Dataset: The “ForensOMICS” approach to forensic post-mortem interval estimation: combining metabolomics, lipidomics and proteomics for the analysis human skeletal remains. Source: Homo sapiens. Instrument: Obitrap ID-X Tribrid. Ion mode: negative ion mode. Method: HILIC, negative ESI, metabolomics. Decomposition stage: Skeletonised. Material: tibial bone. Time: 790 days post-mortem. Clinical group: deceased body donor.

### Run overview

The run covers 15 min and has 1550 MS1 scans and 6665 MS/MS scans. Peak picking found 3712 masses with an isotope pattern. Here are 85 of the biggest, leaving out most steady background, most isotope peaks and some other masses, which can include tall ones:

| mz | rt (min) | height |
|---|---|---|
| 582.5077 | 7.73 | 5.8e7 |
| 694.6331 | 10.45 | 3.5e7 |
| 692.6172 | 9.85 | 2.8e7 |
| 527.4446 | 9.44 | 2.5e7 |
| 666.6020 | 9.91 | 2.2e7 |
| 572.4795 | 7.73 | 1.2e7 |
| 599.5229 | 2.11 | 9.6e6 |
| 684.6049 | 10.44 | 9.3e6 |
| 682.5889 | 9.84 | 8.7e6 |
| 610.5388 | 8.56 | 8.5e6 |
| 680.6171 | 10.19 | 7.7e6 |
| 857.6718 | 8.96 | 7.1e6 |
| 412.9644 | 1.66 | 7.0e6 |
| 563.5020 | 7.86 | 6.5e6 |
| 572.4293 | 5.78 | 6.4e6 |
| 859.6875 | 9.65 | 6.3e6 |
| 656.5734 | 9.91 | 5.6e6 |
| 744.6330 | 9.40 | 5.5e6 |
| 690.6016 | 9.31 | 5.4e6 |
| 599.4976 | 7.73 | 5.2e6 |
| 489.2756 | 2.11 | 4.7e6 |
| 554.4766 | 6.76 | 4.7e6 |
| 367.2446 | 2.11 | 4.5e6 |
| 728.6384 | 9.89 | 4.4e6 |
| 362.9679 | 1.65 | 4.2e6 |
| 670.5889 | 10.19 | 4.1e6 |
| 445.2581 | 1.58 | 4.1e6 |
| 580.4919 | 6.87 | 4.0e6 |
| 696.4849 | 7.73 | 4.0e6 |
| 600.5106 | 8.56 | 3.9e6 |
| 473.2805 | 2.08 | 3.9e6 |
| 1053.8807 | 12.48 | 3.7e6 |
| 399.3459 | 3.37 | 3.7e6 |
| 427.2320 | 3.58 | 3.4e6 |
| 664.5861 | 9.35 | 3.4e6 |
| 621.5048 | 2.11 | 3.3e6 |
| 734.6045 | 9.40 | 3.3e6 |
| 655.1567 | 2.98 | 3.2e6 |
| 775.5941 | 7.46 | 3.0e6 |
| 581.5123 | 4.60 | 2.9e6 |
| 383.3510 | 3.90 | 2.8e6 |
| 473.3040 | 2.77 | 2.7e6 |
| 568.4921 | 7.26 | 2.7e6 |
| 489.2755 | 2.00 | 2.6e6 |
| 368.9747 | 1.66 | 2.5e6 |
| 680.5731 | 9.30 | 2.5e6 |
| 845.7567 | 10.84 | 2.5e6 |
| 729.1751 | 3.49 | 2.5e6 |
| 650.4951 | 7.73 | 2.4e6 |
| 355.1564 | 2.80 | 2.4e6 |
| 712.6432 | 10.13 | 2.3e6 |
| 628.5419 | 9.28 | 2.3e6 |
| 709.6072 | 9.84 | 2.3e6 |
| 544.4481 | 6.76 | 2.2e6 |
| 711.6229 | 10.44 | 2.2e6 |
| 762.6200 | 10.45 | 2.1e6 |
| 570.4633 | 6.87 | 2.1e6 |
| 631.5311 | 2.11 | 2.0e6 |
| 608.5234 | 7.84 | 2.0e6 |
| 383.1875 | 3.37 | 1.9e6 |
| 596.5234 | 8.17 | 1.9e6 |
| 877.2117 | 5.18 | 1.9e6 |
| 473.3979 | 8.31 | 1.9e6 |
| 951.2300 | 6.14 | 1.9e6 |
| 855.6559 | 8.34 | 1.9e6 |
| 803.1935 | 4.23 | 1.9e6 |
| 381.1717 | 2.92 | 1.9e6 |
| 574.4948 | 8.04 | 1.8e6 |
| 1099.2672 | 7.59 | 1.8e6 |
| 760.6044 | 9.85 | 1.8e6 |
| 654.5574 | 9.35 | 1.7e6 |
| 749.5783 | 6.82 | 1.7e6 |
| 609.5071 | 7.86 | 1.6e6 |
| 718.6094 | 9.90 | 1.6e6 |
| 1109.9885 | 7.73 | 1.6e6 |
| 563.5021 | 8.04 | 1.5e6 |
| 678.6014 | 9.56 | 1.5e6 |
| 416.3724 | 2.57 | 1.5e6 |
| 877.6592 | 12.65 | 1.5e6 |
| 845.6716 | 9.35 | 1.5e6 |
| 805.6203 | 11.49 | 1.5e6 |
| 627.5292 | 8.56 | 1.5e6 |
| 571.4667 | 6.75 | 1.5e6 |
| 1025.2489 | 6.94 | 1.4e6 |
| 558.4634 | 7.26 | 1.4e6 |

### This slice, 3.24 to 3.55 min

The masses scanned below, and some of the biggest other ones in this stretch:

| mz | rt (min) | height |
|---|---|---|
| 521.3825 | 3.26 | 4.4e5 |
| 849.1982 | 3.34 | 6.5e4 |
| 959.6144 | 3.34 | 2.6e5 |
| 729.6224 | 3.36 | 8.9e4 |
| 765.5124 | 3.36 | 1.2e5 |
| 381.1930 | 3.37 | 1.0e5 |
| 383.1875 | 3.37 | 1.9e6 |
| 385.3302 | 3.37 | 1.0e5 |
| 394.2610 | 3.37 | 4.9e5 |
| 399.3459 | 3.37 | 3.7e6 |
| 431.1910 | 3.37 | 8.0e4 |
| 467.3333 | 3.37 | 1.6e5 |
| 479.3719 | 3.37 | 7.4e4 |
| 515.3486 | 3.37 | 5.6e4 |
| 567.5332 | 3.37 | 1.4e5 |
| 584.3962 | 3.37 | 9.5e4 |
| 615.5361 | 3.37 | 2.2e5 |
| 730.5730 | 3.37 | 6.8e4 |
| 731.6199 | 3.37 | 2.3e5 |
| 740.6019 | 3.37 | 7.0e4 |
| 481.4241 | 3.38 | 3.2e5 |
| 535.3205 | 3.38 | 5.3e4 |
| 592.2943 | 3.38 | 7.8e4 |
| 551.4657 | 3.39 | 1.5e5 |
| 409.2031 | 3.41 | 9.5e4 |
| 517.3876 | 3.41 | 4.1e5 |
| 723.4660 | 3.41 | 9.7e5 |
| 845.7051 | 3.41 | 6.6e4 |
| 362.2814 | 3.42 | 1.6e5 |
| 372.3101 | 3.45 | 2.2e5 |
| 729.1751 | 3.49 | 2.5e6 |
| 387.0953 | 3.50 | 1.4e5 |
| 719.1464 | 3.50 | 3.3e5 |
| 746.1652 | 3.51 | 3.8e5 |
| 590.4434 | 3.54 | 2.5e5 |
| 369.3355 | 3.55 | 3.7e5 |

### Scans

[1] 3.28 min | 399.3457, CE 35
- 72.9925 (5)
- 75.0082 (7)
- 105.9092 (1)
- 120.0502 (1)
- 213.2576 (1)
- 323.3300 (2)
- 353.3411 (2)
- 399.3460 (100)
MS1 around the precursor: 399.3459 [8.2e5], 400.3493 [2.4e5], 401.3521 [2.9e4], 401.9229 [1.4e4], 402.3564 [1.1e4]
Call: Composition C24H47O4-; not identified further.
Peak assignments: 399.3460 = C24H47O4- (precursor); 353.3411 = C23H45O2- (CH2O2 lost); 323.3300 = C22H43O- (C2H4O3 lost); 213.2576 = C15H33-; 75.0082 = C2H3O3-; 72.9925 = C2HO3-

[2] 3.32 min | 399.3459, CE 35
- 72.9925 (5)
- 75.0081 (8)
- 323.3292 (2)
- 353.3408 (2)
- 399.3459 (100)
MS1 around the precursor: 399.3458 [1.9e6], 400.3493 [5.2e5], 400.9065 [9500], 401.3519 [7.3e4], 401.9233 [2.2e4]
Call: Composition C24H47O4-; not identified further.
Peak assignments: 399.3459 = C24H47O4- (precursor); 353.3408 = C23H45O2- (CH2O2 lost); 323.3292 = C22H43O- (C2H4O3 lost); 75.0081 = C2H3O3-; 72.9925 = C2HO3-

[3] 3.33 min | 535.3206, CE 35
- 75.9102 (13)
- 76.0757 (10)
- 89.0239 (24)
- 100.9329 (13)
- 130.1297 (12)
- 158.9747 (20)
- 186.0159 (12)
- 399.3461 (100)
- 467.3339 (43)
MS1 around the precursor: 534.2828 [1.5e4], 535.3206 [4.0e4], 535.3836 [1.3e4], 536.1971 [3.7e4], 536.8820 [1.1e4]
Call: No confident formula. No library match.

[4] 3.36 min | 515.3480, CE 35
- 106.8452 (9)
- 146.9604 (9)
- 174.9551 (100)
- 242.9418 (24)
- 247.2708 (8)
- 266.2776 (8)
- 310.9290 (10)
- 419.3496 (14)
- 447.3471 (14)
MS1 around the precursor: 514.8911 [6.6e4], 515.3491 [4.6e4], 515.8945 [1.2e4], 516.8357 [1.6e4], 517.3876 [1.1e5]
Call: Tentative composition C29H52ClO5-. Another ion of the same compound would help confirm this. Much of the strong signal is not assigned to this ion. The spectrum may be mixed.

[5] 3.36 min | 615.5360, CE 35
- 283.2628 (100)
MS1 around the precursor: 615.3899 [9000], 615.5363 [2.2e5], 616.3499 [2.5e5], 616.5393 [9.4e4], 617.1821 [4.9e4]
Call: Tentative composition C40H71O4-.
Peak assignments: 283.2628 = C18H35O2-

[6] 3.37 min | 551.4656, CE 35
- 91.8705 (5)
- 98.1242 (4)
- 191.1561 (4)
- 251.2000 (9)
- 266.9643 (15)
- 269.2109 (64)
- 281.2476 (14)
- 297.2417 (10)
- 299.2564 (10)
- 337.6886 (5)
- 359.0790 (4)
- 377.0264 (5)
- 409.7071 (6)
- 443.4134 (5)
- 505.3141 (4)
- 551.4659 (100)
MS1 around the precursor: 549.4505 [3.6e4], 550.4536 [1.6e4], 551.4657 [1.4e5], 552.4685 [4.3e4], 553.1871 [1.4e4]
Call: Tentative composition C34H63O5-. A better scan would help confirm this.
Peak assignments: 551.4659 = C34H63O5- (precursor); 299.2564 = C18H35O3-; 297.2417 = C18H33O3-; 281.2476 = C18H33O2-; 269.2109 = C16H29O3-; 251.2000 = C16H27O2-

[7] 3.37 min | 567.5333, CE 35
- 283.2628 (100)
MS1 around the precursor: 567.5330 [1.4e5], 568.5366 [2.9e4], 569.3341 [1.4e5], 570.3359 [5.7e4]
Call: Tentative composition C36H71O4-.
Peak assignments: 283.2628 = C18H35O2-

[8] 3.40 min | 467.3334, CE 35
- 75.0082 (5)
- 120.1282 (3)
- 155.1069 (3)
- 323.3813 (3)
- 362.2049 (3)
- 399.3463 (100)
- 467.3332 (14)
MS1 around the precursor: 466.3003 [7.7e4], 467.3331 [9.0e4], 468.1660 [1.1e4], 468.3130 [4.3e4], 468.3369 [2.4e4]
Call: [M-H+HCOONa]- of C24H48O4; a weak lead is 2,3-dihydroxytetracosanoic acid, CCCCCCCCCCCCCCCCCCCCCC(O)C(O)C(=O)O or something close to it. Another ion of the same compound would help confirm this.
Peak assignments: 467.3332 = C25H48NaO6- (precursor); 399.3463 = C24H47O4- (CHNaO2 lost); 75.0082 = C2H3O3-

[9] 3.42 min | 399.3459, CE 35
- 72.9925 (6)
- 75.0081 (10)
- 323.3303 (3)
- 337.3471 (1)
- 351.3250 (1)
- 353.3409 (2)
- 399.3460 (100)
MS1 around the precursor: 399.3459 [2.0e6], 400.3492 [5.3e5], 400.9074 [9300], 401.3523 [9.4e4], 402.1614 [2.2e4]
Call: Appears at about the same time as scan 8, and together they fit one molecule, C24H48O4, as [M-H+HCOONa]- there and [M-H]- here. The ion is then C24H47O4-.
Peak assignments: 399.3460 = C24H47O4- (precursor); 353.3409 = C23H45O2- (CH2O2 lost); 351.3250 = C23H43O2- (CH4O2 lost); 337.3471 = C23H45O- (CH2O3 lost); 323.3303 = C22H43O- (C2H4O3 lost); 75.0081 = C2H3O3-; 72.9925 = C2HO3-

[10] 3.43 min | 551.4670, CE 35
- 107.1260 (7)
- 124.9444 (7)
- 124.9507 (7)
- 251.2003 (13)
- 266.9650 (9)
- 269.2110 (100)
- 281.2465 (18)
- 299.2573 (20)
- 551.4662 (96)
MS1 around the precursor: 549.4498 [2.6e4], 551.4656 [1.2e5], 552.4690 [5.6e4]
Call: Ion C34H63O5-, likely [M-H]- of C34H64O5; structure open. Likely class: Fatty Acyls.
Peak assignments: 551.4662 = C34H63O5- (precursor); 299.2573 = C18H35O3-; 281.2465 = C18H33O2-; 269.2110 = C16H29O3-; 251.2003 = C16H27O2-
Ranked candidates for C34H64O5 [M-H]-: CCCCCCCC(CCCCCCCCCC(=O)O)OC(=O)CCCCCCCC=CCCCCCCO (in silico) (6%); CCCCCCCCCC(CCCCCCCC(=O)O)OC(=O)CCCCCCCC=CCCCCCCO (in silico) (5%); other (89%)

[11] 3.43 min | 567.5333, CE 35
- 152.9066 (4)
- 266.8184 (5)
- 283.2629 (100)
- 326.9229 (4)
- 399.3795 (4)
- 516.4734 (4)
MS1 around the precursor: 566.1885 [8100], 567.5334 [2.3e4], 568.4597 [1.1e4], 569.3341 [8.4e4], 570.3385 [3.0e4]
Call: Tentative composition C36H71O4-.
Peak assignments: 399.3795 = C25H51O3-; 283.2629 = C18H35O2-

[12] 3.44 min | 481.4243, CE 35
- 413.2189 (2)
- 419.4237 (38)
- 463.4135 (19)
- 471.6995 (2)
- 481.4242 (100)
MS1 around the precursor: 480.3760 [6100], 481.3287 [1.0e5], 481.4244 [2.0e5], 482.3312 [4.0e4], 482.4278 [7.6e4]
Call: Composition C30H57O4-; not identified further.
Peak assignments: 481.4242 = C30H57O4- (precursor); 463.4135 = C30H55O3- (H2O lost); 419.4237 = C29H55O- (CH2O3 lost)
Ranked candidates for C30H58O4 [M-H]-: Equisetolic acid, O=C(O)CCCCCCCCCCCCCCCCCCCCCCCCCCCCC(=O)O (15%); 13,14-Dimethyloctacosanedioic acid, CC(CCCCCCCCCCCCCC(=O)O)C(C)CCCCCCCCCCCC(=O)O (8%); 2-ethyl-2,3-dihexylhexadecanedioic acid, CCCCCCC(CCCCCCCCCCCCC(=O)O)C(CC)(CCCCCC)C(=O)O (3%); other (74%)

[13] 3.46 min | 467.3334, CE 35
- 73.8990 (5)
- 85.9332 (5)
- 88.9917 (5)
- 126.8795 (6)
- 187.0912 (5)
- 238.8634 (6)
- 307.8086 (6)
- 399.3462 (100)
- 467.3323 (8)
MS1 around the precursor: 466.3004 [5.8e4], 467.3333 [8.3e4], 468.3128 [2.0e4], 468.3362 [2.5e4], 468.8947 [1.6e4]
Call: [M-H+HCOONa]- of C24H48O4; a weak lead is 2,3-dihydroxytetracosanoic acid, CCCCCCCCCCCCCCCCCCCCCC(O)C(O)C(=O)O or something close to it. Another ion of the same compound would help confirm this.
Peak assignments: 467.3323 = C25H48NaO6- (precursor); 399.3462 = C24H47O4- (CHNaO2 lost)

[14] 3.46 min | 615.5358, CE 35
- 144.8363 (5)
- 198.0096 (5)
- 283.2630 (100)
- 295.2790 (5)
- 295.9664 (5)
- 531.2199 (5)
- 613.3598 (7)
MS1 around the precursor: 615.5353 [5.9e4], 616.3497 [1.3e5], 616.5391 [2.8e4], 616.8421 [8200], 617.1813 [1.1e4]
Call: Tentative composition C40H71O4-.
Peak assignments: 283.2630 = C18H35O2-

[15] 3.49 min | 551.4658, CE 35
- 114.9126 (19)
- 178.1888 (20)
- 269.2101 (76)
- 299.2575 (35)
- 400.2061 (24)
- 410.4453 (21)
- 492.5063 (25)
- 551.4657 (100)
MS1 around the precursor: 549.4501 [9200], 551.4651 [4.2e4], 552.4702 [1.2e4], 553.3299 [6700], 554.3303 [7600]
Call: [M-H]- of C34H64O5; a weak lead is 17-heptadecan-9-yloxy-9,17-dioxoheptadecanoic acid, CCCCCCCCC(CCCCCCCC)OC(=O)CCCCCCCC(=O)CCCCCCCC(=O)O or something close to it. Likely class: Fatty Acyls. A better scan would help confirm this.
Peak assignments: 551.4657 = C34H63O5- (precursor); 299.2575 = C18H35O3-; 269.2101 = C16H29O3-

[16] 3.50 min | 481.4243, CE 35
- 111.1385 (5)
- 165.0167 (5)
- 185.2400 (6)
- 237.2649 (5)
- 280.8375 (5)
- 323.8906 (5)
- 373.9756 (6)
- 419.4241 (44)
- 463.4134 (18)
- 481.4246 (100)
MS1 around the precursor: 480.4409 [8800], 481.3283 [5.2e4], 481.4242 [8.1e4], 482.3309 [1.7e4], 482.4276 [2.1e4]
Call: Tentative composition C30H57O4-.
Peak assignments: 481.4246 = C30H57O4- (precursor); 463.4134 = C30H55O3- (H2O lost); 419.4241 = C29H55O- (CH2O3 lost)
Ranked candidates for C30H58O4 [M-H]-: Equisetolic acid, O=C(O)CCCCCCCCCCCCCCCCCCCCCCCCCCCCC(=O)O (22%); 13,14-Dimethyloctacosanedioic acid, CC(CCCCCCCCCCCCCC(=O)O)C(C)CCCCCCCCCCCC(=O)O (9%); 2-ethyl-2,3-dihexylhexadecanedioic acid, CCCCCCC(CCCCCCCCCCCCC(=O)O)C(CC)(CCCCCC)C(=O)O (7%); other (62%)

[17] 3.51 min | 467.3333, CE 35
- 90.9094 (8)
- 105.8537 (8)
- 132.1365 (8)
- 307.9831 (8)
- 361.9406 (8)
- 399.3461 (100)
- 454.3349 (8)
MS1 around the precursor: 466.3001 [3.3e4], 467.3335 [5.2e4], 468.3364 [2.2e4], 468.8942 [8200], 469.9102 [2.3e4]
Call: [M-H+HCOONa]- of C24H48O4; a weak lead is 2,3-dihydroxytetracosanoic acid, CCCCCCCCCCCCCCCCCCCCCC(O)C(O)C(=O)O or something close to it. Another ion of the same compound would help confirm this.
Peak assignments: 399.3461 = C24H47O4- (CHNaO2 lost)

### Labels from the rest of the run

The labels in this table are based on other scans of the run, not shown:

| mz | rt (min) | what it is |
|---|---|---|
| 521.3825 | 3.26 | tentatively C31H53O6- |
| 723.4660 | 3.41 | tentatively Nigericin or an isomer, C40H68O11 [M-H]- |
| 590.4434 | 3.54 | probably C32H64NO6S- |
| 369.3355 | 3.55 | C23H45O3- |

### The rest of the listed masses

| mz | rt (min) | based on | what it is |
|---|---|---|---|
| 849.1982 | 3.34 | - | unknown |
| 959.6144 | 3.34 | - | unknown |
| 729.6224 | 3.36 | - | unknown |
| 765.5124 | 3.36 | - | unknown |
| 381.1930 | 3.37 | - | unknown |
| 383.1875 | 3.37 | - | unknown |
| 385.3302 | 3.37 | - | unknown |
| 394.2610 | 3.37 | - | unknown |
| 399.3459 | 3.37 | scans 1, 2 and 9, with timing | probably [M-H]- of the molecule that gives 467.3333 (tentatively 2,3-dihydroxytetracosanoic acid or an isomer) |
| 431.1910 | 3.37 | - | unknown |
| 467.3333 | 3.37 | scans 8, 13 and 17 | tentatively 2,3-dihydroxytetracosanoic acid or an isomer, C24H48O4 [M-H+HCOONa]- |
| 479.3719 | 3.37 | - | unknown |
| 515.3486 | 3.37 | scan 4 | tentatively C29H52ClO5- (the spectrum may be mixed) |
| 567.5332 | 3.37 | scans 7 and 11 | tentatively C36H71O4- |
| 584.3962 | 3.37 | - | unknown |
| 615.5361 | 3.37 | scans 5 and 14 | tentatively C40H71O4- |
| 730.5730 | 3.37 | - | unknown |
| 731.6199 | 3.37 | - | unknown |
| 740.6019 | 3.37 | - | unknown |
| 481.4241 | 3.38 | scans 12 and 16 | C30H57O4- |
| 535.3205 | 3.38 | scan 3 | unknown |
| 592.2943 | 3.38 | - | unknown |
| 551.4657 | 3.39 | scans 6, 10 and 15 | tentatively 17-heptadecan-9-yloxy-9,17-dioxoheptadecanoic acid or an isomer, C34H64O5 [M-H]- |
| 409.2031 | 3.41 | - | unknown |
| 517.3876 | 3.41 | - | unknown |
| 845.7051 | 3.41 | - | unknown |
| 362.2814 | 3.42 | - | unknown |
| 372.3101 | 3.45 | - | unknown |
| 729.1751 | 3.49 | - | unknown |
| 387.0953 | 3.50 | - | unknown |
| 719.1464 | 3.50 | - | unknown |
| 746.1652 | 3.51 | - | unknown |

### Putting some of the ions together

- At 3.37 min, 2 masses probably come from one molecule, tentatively 2,3-dihydroxytetracosanoic acid or an isomer (C24H48O4): 467.3333 [M-H+HCOONa]- and 399.3459 [M-H]-.